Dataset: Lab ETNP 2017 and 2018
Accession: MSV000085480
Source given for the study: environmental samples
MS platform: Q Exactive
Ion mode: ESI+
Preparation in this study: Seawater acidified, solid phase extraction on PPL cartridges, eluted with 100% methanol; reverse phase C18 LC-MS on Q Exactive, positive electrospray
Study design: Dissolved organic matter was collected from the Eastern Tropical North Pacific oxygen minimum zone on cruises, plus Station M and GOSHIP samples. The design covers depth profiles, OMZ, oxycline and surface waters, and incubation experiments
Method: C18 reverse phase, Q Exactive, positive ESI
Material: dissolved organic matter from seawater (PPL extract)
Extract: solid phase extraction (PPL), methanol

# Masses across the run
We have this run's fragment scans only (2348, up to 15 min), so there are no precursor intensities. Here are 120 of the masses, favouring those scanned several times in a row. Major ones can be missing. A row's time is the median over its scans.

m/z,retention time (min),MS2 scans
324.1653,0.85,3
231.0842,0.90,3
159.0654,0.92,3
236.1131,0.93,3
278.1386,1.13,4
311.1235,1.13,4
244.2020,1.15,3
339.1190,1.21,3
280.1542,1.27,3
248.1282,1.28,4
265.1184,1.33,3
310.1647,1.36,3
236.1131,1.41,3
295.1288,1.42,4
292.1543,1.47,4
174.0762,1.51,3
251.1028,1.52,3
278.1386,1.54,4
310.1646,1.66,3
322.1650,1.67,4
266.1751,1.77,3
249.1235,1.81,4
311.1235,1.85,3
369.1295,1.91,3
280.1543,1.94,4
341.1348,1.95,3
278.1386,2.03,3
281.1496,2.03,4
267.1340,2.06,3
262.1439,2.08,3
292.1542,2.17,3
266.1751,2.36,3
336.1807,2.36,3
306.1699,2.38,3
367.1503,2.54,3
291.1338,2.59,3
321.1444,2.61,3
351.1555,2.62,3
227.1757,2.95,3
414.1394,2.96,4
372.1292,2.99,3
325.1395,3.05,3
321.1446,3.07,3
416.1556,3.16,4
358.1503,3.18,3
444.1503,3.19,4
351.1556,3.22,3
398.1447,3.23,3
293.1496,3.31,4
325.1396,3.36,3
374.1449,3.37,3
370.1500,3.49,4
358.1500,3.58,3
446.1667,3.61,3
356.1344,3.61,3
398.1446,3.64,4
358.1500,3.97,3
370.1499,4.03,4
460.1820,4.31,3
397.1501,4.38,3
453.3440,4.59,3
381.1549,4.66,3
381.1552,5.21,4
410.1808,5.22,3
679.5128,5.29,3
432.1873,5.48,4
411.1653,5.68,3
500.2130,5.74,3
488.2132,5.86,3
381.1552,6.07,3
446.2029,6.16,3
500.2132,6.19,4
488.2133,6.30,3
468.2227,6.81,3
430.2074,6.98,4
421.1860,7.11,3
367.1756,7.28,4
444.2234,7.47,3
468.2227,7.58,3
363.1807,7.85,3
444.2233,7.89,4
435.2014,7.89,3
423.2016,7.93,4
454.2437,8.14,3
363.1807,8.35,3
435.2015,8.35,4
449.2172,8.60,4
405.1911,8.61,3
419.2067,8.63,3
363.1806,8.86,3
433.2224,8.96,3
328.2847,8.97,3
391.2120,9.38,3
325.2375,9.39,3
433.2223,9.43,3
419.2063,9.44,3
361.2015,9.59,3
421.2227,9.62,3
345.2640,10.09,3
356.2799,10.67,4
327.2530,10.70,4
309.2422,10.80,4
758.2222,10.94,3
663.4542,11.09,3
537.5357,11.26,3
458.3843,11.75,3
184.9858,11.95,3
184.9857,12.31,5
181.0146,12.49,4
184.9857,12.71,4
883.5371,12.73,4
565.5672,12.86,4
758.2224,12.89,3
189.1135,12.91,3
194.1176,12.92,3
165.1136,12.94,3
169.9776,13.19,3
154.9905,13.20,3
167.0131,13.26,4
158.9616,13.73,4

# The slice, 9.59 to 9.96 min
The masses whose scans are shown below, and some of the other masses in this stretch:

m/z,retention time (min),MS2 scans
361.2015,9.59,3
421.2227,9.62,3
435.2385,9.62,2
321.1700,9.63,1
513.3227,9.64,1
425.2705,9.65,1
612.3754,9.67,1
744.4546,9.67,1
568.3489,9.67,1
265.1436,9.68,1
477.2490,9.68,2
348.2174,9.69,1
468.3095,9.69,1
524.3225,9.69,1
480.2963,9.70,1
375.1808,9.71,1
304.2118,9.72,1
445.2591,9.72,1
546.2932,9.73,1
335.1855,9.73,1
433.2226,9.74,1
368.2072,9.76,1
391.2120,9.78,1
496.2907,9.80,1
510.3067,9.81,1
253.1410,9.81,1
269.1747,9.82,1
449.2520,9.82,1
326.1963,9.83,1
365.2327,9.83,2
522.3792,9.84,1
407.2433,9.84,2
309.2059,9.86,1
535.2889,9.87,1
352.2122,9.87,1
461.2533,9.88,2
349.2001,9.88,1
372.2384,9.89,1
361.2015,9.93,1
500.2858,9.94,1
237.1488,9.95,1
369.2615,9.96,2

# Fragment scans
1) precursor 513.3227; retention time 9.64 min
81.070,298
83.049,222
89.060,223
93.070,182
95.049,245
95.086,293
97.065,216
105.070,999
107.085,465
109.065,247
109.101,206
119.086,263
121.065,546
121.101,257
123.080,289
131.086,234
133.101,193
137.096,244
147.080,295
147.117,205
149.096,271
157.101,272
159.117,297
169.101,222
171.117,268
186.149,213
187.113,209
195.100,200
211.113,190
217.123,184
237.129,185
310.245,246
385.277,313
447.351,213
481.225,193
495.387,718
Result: Best ion formula, uncertain: C31H45O6+.
Peak formulas, by exact mass:
  217.123 C14H17O2+
  211.113 C15H15O+
  187.113 C13H15O+
  171.117 C13H15+
  169.101 C13H13+
  159.117 C12H15+
  157.101 C12H13+
  149.096 C10H13O+
  147.117 C11H15+
  147.080 C10H11O+
  137.096 C9H13O+
  133.101 C10H13+
  131.086 C10H11+
  123.080 C8H11O+
  121.101 C9H13+
  121.065 C8H9O+
  119.086 C9H11+
  109.101 C8H13+
  109.065 C7H9O+
  107.085 C8H11+
  105.070 C8H9+
  97.065 C6H9O+
  95.086 C7H11+
  95.049 C6H7O+
  93.070 C7H9+
  83.049 C5H7O+
  81.070 C6H9+

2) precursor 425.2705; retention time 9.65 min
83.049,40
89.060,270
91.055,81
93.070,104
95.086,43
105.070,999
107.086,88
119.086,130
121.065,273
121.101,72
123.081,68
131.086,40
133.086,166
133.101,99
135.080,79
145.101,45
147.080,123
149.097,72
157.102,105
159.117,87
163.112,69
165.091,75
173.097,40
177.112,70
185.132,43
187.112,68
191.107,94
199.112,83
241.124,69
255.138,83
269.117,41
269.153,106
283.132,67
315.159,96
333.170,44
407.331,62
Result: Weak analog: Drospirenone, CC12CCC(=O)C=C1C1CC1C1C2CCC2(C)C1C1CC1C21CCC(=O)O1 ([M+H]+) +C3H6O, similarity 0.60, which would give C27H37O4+. Fragments with one fitting formula: 163.112 C11H15O+, 159.117 C12H15+, 157.102 C12H13+, 149.097 C10H13O+, 135.080 C9H11O+, 133.101 C10H13+, 123.081 C8H11O+, 121.101 C9H13+, 121.065 C8H9O+, 119.086 C9H11+, 107.086 C8H11+, 105.070 C8H9+, 93.070 C7H9+, 91.055 C7H7+, 89.060 C4H9O2+.

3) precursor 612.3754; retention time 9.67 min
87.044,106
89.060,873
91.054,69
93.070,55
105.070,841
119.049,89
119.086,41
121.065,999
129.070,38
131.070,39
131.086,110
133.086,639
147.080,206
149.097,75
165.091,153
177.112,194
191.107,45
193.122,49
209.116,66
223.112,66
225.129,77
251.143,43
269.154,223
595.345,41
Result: Likely formula C32H50O10 ([M+NH4]+, ion C32H54NO10+).
Possible structures for C32H50O10 [M+NH4]+ (probability):
  9% CC(c1ccccc1)c1ccc(OCCOCCOCCOCCOCCOCCOCCOCCOCCO)cc1 (in silico)
  3% OCCOCCOCCOCCOCCOCCOCCOCCOCCOc1ccccc1CCc1ccccc1 (in silico)
  88% none of these
Peak formulas, by exact mass:
  269.154 C18H21O2+
  251.143 C18H19O+
  223.112 C16H15O+
  209.116 C12H17O3+
  193.122 C12H17O2+
  191.107 C12H15O2+
  177.112 C8H17O4+
  165.091 C10H13O2+
  149.097 C10H13O+
  147.080 C10H11O+
  133.086 C6H13O3+
  131.086 C10H11+
  121.065 C8H9O+
  119.086 C9H11+
  119.049 C8H7O+
  105.070 C8H9+
  93.070 C7H9+
  91.054 C7H7+
  89.060 C4H9O2+
  87.044 C4H7O2+

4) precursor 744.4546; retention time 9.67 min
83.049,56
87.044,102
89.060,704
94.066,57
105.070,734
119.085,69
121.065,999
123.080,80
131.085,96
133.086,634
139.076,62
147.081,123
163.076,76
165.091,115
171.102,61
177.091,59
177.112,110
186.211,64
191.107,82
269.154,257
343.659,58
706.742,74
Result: Likely formula C38H62O13 ([M+NH4]+, ion C38H66NO13+).
Peak formulas, by exact mass:
  269.154 C18H21O2+
  191.107 C12H15O2+
  177.112 C8H17O4+
  177.091 C11H13O2+
  171.102 C9H15O3+
  165.091 C10H13O2+
  163.076 C10H11O2+
  147.081 C10H11O+
  139.076 C8H11O2+
  133.086 C6H13O3+
  131.085 C10H11+
  123.080 C8H11O+
  121.065 C8H9O+
  119.085 C9H11+
  105.070 C8H9+
  89.060 C4H9O2+
  87.044 C4H7O2+
  83.049 C5H7O+

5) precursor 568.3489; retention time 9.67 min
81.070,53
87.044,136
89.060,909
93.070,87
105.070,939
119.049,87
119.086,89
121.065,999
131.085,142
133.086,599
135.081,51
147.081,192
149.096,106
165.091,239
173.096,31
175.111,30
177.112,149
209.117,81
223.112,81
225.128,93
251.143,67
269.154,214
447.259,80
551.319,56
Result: Composition C30H50NO9+; not identified further.
Peak formulas, by exact mass:
  551.319 C30H47O9+
  447.259 C22H39O9+
  269.154 C18H21O2+
  251.143 C18H19O+
  225.128 C16H17O+
  223.112 C16H15O+
  209.117 C12H17O3+
  177.112 C8H17O4+
  165.091 C10H13O2+
  149.096 C10H13O+
  147.081 C10H11O+
  135.081 C9H11O+
  133.086 C6H13O3+
  131.085 C10H11+
  121.065 C8H9O+
  119.086 C9H11+
  119.049 C8H7O+
  105.070 C8H9+
  93.070 C7H9+
  89.060 C4H9O2+
  87.044 C4H7O2+
  81.070 C6H9+

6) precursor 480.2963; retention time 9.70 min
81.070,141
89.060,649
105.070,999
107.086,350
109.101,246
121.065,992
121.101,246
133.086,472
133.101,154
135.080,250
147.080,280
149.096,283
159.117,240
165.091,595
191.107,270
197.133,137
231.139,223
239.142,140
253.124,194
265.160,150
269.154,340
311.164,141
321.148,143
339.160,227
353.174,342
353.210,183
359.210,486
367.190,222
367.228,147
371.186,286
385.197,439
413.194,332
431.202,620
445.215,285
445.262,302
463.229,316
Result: Best ion formula, uncertain: C26H42NO7+.
Peak formulas, by exact mass:
  367.228 C24H31O3+
  367.190 C23H27O4+
  359.210 C21H29NO4+•
  353.210 C23H29O3+
  239.142 C17H19O+
  197.133 C15H17+
  191.107 C12H15O2+
  165.091 C10H13O2+
  159.117 C12H15+
  149.096 C10H13O+
  147.080 C10H11O+
  135.080 C9H11O+
  133.101 C10H13+
  121.101 C9H13+
  121.065 C8H9O+
  109.101 C8H13+
  107.086 C8H11+
  105.070 C8H9+
  81.070 C6H9+

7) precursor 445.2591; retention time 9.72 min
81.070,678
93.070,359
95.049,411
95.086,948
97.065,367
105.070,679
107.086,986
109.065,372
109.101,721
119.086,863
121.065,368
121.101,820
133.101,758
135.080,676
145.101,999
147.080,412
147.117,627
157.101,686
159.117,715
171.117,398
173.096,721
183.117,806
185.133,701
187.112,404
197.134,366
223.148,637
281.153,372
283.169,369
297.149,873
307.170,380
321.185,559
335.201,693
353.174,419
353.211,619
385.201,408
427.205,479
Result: Composition C26H37O6+; not identified further.
Peak formulas, by exact mass:
  385.201 C23H29O5+
  353.211 C23H29O3+
  335.201 C23H27O2+
  297.149 C19H21O3+
  283.169 C19H23O2+
  281.153 C19H21O2+
  223.148 C17H19+
  187.112 C13H15O+
  185.133 C14H17+
  183.117 C14H15+
  173.096 C12H13O+
  171.117 C13H15+
  159.117 C12H15+
  157.101 C12H13+
  147.117 C11H15+
  147.080 C10H11O+
  145.101 C11H13+
  135.080 C9H11O+
  133.101 C10H13+
  121.101 C9H13+
  121.065 C8H9O+
  119.086 C9H11+
  109.101 C8H13+
  109.065 C7H9O+
  107.086 C8H11+
  105.070 C8H9+
  97.065 C6H9O+
  95.086 C7H11+
  95.049 C6H7O+
  93.070 C7H9+
  81.070 C6H9+

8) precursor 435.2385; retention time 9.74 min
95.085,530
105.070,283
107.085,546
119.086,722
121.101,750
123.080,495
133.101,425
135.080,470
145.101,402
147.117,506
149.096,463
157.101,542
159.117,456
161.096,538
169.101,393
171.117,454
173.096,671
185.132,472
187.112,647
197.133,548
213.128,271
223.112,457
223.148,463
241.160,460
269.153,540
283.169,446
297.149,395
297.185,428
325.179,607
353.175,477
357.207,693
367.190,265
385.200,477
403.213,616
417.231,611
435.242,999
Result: Best ion formula, uncertain: C24H35O7+.
Peak formulas, by exact mass:
  435.242 C24H35O7+ (precursor)
  403.213 C23H31O6+
  385.200 C23H29O5+
  367.190 C23H27O4+
  357.207 C22H29O4+
  353.175 C22H25O4+
  325.179 C21H25O3+
  297.185 C20H25O2+
  283.169 C19H23O2+
  269.153 C18H21O2+
  223.148 C17H19+
  223.112 C16H15O+
  213.128 C15H17O+
  197.133 C15H17+
  187.112 C13H15O+
  185.132 C14H17+
  173.096 C12H13O+
  171.117 C13H15+
  169.101 C13H13+
  161.096 C11H13O+
  159.117 C12H15+
  157.101 C12H13+
  149.096 C10H13O+
  147.117 C11H15+
  145.101 C11H13+
  135.080 C9H11O+
  133.101 C10H13+
  123.080 C8H11O+
  121.101 C9H13+
  119.086 C9H11+
  107.085 C8H11+
  105.070 C8H9+
  95.085 C7H11+

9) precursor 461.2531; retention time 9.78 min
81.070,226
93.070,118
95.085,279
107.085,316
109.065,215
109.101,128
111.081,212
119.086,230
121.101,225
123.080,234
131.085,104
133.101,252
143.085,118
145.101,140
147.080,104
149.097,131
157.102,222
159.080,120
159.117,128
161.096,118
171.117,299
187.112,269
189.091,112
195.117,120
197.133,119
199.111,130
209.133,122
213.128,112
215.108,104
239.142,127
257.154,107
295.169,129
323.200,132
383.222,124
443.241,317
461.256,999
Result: Composition C26H37O7+; not identified further.
Peak formulas, by exact mass:
  461.256 C26H37O7+ (precursor)
  443.241 C26H35O6+
  383.222 C24H31O4+
  323.200 C22H27O2+
  295.169 C20H23O2+
  257.154 C17H21O2+
  239.142 C17H19O+
  215.108 C14H15O2+
  213.128 C15H17O+
  209.133 C16H17+
  199.111 C14H15O+
  197.133 C15H17+
  195.117 C15H15+
  189.091 C12H13O2+
  187.112 C13H15O+
  171.117 C13H15+
  161.096 C11H13O+
  159.117 C12H15+
  159.080 C11H11O+
  157.102 C12H13+
  149.097 C10H13O+
  147.080 C10H11O+
  145.101 C11H13+
  143.085 C11H11+
  133.101 C10H13+
  131.085 C10H11+
  123.080 C8H11O+
  121.101 C9H13+
  119.086 C9H11+
  111.081 C7H11O+
  109.101 C8H13+
  109.065 C7H9O+
  107.085 C8H11+
  95.085 C7H11+
  93.070 C7H9+
  81.070 C6H9+

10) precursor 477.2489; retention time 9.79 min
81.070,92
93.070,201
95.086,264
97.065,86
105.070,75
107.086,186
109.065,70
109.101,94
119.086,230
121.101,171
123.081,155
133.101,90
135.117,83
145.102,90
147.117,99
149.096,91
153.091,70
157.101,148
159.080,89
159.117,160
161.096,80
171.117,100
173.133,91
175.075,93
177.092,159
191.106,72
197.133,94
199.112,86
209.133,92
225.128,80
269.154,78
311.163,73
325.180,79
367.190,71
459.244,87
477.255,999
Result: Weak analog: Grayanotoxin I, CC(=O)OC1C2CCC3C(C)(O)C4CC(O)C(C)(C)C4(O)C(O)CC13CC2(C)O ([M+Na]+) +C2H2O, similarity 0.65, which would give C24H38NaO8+. Tentative formulas, best first: C26H37O8+ 0.82. The first would be C26H36O8 as [M+H]+. If C26H37O8+: fragments: 367.190 C23H27O4+, 325.180 C21H25O3+, 311.163 C20H23O3+, 269.154 C18H21O2+, 225.128 C16H17O+, 209.133 C16H17+, 199.112 C14H15O+, 197.133 C15H17+, 191.106 C12H15O2+, 177.092 C11H13O2+, 175.075 C11H11O2+, 173.133 C13H17+, 171.117 C13H15+, 161.096 C11H13O+, 159.117 C12H15+, 159.080 C11H11O+, 157.101 C12H13+, 153.091 C9H13O2+, 149.096 C10H13O+, 147.117 C11H15+, 145.102 C11H13+, 135.117 C10H15+, 133.101 C10H13+, 123.081 C8H11O+, 121.101 C9H13+, 119.086 C9H11+, 109.101 C8H13+, 109.065 C7H9O+, 107.086 C8H11+, 105.070 C8H9+, 97.065 C6H9O+, 95.086 C7H11+, 93.070 C7H9+, 81.070 C6H9+.

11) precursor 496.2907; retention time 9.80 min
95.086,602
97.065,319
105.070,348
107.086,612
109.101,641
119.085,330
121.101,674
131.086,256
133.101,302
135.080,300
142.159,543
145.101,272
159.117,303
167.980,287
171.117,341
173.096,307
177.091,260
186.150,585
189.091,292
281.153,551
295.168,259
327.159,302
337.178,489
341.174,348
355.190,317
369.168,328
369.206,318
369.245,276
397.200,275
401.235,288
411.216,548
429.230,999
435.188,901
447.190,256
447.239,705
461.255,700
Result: Best ion formula, uncertain: C26H42NO8+.
Peak formulas, by exact mass:
  461.255 C26H37O7+
  447.239 C25H35O7+
  411.216 C25H31O5+
  397.200 C24H29O5+
  369.206 C23H29O4+
  189.091 C12H13O2+
  186.150 C10H20NO2+
  177.091 C11H13O2+
  173.096 C12H13O+
  171.117 C13H15+
  159.117 C12H15+
  145.101 C11H13+
  135.080 C9H11O+
  133.101 C10H13+
  131.086 C10H11+
  121.101 C9H13+
  119.085 C9H11+
  109.101 C8H13+
  107.086 C8H11+
  105.070 C8H9+
  97.065 C6H9O+
  95.086 C7H11+

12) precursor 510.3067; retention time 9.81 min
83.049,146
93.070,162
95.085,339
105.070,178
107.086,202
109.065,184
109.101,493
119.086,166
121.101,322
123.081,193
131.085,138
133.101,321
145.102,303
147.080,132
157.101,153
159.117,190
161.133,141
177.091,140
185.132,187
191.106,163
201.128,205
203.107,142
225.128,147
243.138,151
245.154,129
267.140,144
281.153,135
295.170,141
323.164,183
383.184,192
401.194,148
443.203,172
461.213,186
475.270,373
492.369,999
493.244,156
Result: Best ion formula, uncertain: C27H44NO8+.
Peak formulas, by exact mass:
  475.270 C27H39O7+
  245.154 C16H21O2+
  243.138 C16H19O2+
  225.128 C16H17O+
  203.107 C13H15O2+
  201.128 C14H17O+
  191.106 C12H15O2+
  185.132 C14H17+
  177.091 C11H13O2+
  161.133 C12H17+
  159.117 C12H15+
  157.101 C12H13+
  147.080 C10H11O+
  145.102 C11H13+
  133.101 C10H13+
  131.085 C10H11+
  123.081 C8H11O+
  121.101 C9H13+
  119.086 C9H11+
  109.101 C8H13+
  109.065 C7H9O+
  107.086 C8H11+
  105.070 C8H9+
  95.085 C7H11+
  93.070 C7H9+
  83.049 C5H7O+

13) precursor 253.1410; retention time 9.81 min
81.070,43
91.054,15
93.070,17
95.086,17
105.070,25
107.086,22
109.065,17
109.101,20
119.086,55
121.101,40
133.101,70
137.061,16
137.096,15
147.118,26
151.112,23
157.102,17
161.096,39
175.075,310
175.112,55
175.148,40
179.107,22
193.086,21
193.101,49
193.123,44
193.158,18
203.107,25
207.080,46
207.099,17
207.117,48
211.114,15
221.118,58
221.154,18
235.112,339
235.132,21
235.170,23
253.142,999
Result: Best ion formula, uncertain: C12H22NaO4+. A better scan would help confirm this.

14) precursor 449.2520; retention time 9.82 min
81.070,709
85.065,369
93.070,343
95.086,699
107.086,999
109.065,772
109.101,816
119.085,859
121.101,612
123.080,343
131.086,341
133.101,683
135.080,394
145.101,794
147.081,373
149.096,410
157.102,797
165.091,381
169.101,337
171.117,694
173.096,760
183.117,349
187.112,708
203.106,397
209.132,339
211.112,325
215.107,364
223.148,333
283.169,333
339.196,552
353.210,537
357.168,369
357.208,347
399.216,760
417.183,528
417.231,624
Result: Best ion formula, uncertain: C25H37O7+. Another ion of the same compound would help confirm this.
Peak formulas, by exact mass:
  399.216 C24H31O5+
  357.208 C22H29O4+
  353.210 C23H29O3+
  339.196 C22H27O3+
  283.169 C19H23O2+
  223.148 C17H19+
  215.107 C14H15O2+
  211.112 C15H15O+
  209.132 C16H17+
  203.106 C13H15O2+
  187.112 C13H15O+
  183.117 C14H15+
  173.096 C12H13O+
  171.117 C13H15+
  169.101 C13H13+
  165.091 C10H13O2+
  157.102 C12H13+
  149.096 C10H13O+
  147.081 C10H11O+
  145.101 C11H13+
  135.080 C9H11O+
  133.101 C10H13+
  131.086 C10H11+
  123.080 C8H11O+
  121.101 C9H13+
  119.085 C9H11+
  109.101 C8H13+
  109.065 C7H9O+
  107.086 C8H11+
  95.086 C7H11+
  93.070 C7H9+
  85.065 C5H9O+
  81.070 C6H9+

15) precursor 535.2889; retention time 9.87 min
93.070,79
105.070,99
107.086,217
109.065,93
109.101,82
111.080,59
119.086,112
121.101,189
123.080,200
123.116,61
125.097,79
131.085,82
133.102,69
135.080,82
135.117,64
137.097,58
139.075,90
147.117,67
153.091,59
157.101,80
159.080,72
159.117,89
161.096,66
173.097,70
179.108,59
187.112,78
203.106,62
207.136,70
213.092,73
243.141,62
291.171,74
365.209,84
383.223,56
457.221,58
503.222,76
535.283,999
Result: Fragments with one fitting formula: 159.117 C12H15+, 157.101 C12H13+, 147.117 C11H15+, 137.097 C9H13O+, 135.117 C10H15+, 133.102 C10H13+, 131.085 C10H11+, 125.097 C8H13O+, 123.116 C9H15+, 123.080 C8H11O+, 121.101 C9H13+, 119.086 C9H11+, 111.080 C7H11O+, 109.101 C8H13+, 109.065 C7H9O+, 107.086 C8H11+, 105.070 C8H9+, 93.070 C7H9+.

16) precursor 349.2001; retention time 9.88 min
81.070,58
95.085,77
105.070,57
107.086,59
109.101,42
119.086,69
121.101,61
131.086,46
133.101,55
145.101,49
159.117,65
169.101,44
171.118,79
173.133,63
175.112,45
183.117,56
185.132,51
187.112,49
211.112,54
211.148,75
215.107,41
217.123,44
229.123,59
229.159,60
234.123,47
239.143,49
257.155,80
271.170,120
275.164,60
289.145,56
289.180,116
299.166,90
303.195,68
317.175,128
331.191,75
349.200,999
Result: Best ion formula, uncertain: C20H29O5+.
Peak formulas, by exact mass:
  349.200 C20H29O5+ (precursor)
  331.191 C20H27O4+
  317.175 C19H25O4+
  303.195 C19H27O3+
  289.180 C18H25O3+
  289.145 C17H21O4+
  275.164 C17H23O3+
  271.170 C18H23O2+
  239.143 C17H19O+
  229.159 C16H21O+
  229.123 C15H17O2+
  217.123 C14H17O2+
  215.107 C14H15O2+
  211.148 C16H19+
  187.112 C13H15O+
  185.132 C14H17+
  183.117 C14H15+
  175.112 C12H15O+
  173.133 C13H17+
  171.118 C13H15+
  169.101 C13H13+
  159.117 C12H15+
  145.101 C11H13+
  133.101 C10H13+
  131.086 C10H11+
  121.101 C9H13+
  119.086 C9H11+
  109.101 C8H13+
  107.086 C8H11+
  105.070 C8H9+
  95.085 C7H11+
  81.070 C6H9+

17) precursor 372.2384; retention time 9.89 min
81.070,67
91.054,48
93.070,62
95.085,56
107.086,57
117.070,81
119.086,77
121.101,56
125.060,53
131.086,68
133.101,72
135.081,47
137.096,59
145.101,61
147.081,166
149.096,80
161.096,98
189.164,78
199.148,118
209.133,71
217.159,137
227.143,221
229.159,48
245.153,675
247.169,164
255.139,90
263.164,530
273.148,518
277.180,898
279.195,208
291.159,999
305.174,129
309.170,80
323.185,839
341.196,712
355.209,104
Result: Composition C19H34NO6+; not identified further.
Peak formulas, by exact mass:
  341.196 C18H29O6+
  323.185 C18H27O5+
  309.170 C17H25O5+
  305.174 C18H25O4+
  291.159 C17H23O4+
  279.195 C17H27O3+
  277.180 C17H25O3+
  273.148 C17H21O3+
  263.164 C16H23O3+
  255.139 C17H19O2+
  247.169 C16H23O2+
  245.153 C16H21O2+
  229.159 C16H21O+
  227.143 C16H19O+
  209.133 C16H17+
  199.148 C15H19+
  189.164 C14H21+
  161.096 C11H13O+
  149.096 C10H13O+
  147.081 C10H11O+
  145.101 C11H13+
  137.096 C9H13O+
  135.081 C9H11O+
  133.101 C10H13+
  131.086 C10H11+
  125.060 C7H9O2+
  121.101 C9H13+
  119.086 C9H11+
  117.070 C9H9+
  107.086 C8H11+
  95.085 C7H11+
  93.070 C7H9+
  91.054 C7H7+
  81.070 C6H9+

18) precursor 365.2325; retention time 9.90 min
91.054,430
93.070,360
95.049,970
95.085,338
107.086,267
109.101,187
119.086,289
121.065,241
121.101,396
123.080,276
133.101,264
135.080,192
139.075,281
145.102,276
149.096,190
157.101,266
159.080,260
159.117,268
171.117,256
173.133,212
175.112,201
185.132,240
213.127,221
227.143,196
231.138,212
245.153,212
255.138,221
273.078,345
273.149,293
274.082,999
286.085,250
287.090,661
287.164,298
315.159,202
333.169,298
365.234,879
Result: Composition C21H33O5+; not identified further.
Peak formulas, by exact mass:
  365.234 C21H33O5+ (precursor)
  287.164 C18H23O3+
  245.153 C16H21O2+
  231.138 C15H19O2+
  185.132 C14H17+
  175.112 C12H15O+
  173.133 C13H17+
  171.117 C13H15+
  159.117 C12H15+
  159.080 C11H11O+
  157.101 C12H13+
  149.096 C10H13O+
  145.102 C11H13+
  139.075 C8H11O2+
  135.080 C9H11O+
  133.101 C10H13+
  123.080 C8H11O+
  121.101 C9H13+
  121.065 C8H9O+
  119.086 C9H11+
  109.101 C8H13+
  107.086 C8H11+
  95.085 C7H11+
  95.049 C6H7O+
  93.070 C7H9+
  91.054 C7H7+

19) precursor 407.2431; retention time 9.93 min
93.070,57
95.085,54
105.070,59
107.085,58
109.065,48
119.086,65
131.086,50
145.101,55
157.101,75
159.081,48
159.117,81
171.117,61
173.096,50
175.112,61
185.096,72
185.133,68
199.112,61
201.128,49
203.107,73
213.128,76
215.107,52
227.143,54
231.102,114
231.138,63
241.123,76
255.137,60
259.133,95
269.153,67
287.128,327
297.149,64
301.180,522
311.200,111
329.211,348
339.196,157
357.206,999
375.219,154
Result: Likely formula C23H34O6 ([M+H]+, ion C23H35O6+).
Peak formulas, by exact mass:
  357.206 C22H29O4+
  339.196 C22H27O3+
  329.211 C21H29O3+
  311.200 C21H27O2+
  301.180 C19H25O3+
  259.133 C16H19O3+
  231.138 C15H19O2+
  231.102 C14H15O3+
  227.143 C16H19O+
  215.107 C14H15O2+
  213.128 C15H17O+
  203.107 C13H15O2+
  201.128 C14H17O+
  199.112 C14H15O+
  185.133 C14H17+
  185.096 C13H13O+
  175.112 C12H15O+
  173.096 C12H13O+
  171.117 C13H15+
  159.117 C12H15+
  159.081 C11H11O+
  157.101 C12H13+
  145.101 C11H13+
  131.086 C10H11+
  119.086 C9H11+
  109.065 C7H9O+
  107.085 C8H11+
  105.070 C8H9+
  95.085 C7H11+
  93.070 C7H9+

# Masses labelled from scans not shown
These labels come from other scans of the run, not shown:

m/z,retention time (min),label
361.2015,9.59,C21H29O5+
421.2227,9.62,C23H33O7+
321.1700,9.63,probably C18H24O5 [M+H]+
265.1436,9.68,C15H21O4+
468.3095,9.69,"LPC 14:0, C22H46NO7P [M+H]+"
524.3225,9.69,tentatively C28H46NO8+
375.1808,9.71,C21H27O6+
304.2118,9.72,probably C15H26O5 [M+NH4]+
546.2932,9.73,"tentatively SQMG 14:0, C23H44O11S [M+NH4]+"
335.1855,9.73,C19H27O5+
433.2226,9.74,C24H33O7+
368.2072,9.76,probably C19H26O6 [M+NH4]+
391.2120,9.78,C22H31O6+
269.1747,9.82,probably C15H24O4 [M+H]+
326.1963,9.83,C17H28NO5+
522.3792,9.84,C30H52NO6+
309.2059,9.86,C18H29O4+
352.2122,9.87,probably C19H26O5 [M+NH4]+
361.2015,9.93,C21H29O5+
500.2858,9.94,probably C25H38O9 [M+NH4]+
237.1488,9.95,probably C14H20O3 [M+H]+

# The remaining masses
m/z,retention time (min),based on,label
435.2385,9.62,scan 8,tentatively C24H35O7+
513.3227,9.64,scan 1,tentatively C31H45O6+
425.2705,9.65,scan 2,unknown
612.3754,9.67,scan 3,probably C32H50O10 [M+NH4]+
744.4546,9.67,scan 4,probably C38H62O13 [M+NH4]+
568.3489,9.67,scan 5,C30H50NO9+
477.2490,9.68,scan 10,unknown
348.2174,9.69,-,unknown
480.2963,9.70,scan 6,tentatively C26H42NO7+
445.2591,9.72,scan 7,C26H37O6+
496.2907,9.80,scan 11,tentatively C26H42NO8+
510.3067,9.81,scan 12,tentatively C27H44NO8+
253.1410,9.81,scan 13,tentatively C12H22NaO4+
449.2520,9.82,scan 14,tentatively C25H37O7+
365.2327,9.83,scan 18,C21H33O5+
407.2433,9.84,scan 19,probably C23H34O6 [M+H]+
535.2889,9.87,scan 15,unknown
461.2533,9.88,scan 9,C26H37O7+
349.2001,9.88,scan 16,tentatively C20H29O5+
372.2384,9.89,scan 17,C19H34NO6+
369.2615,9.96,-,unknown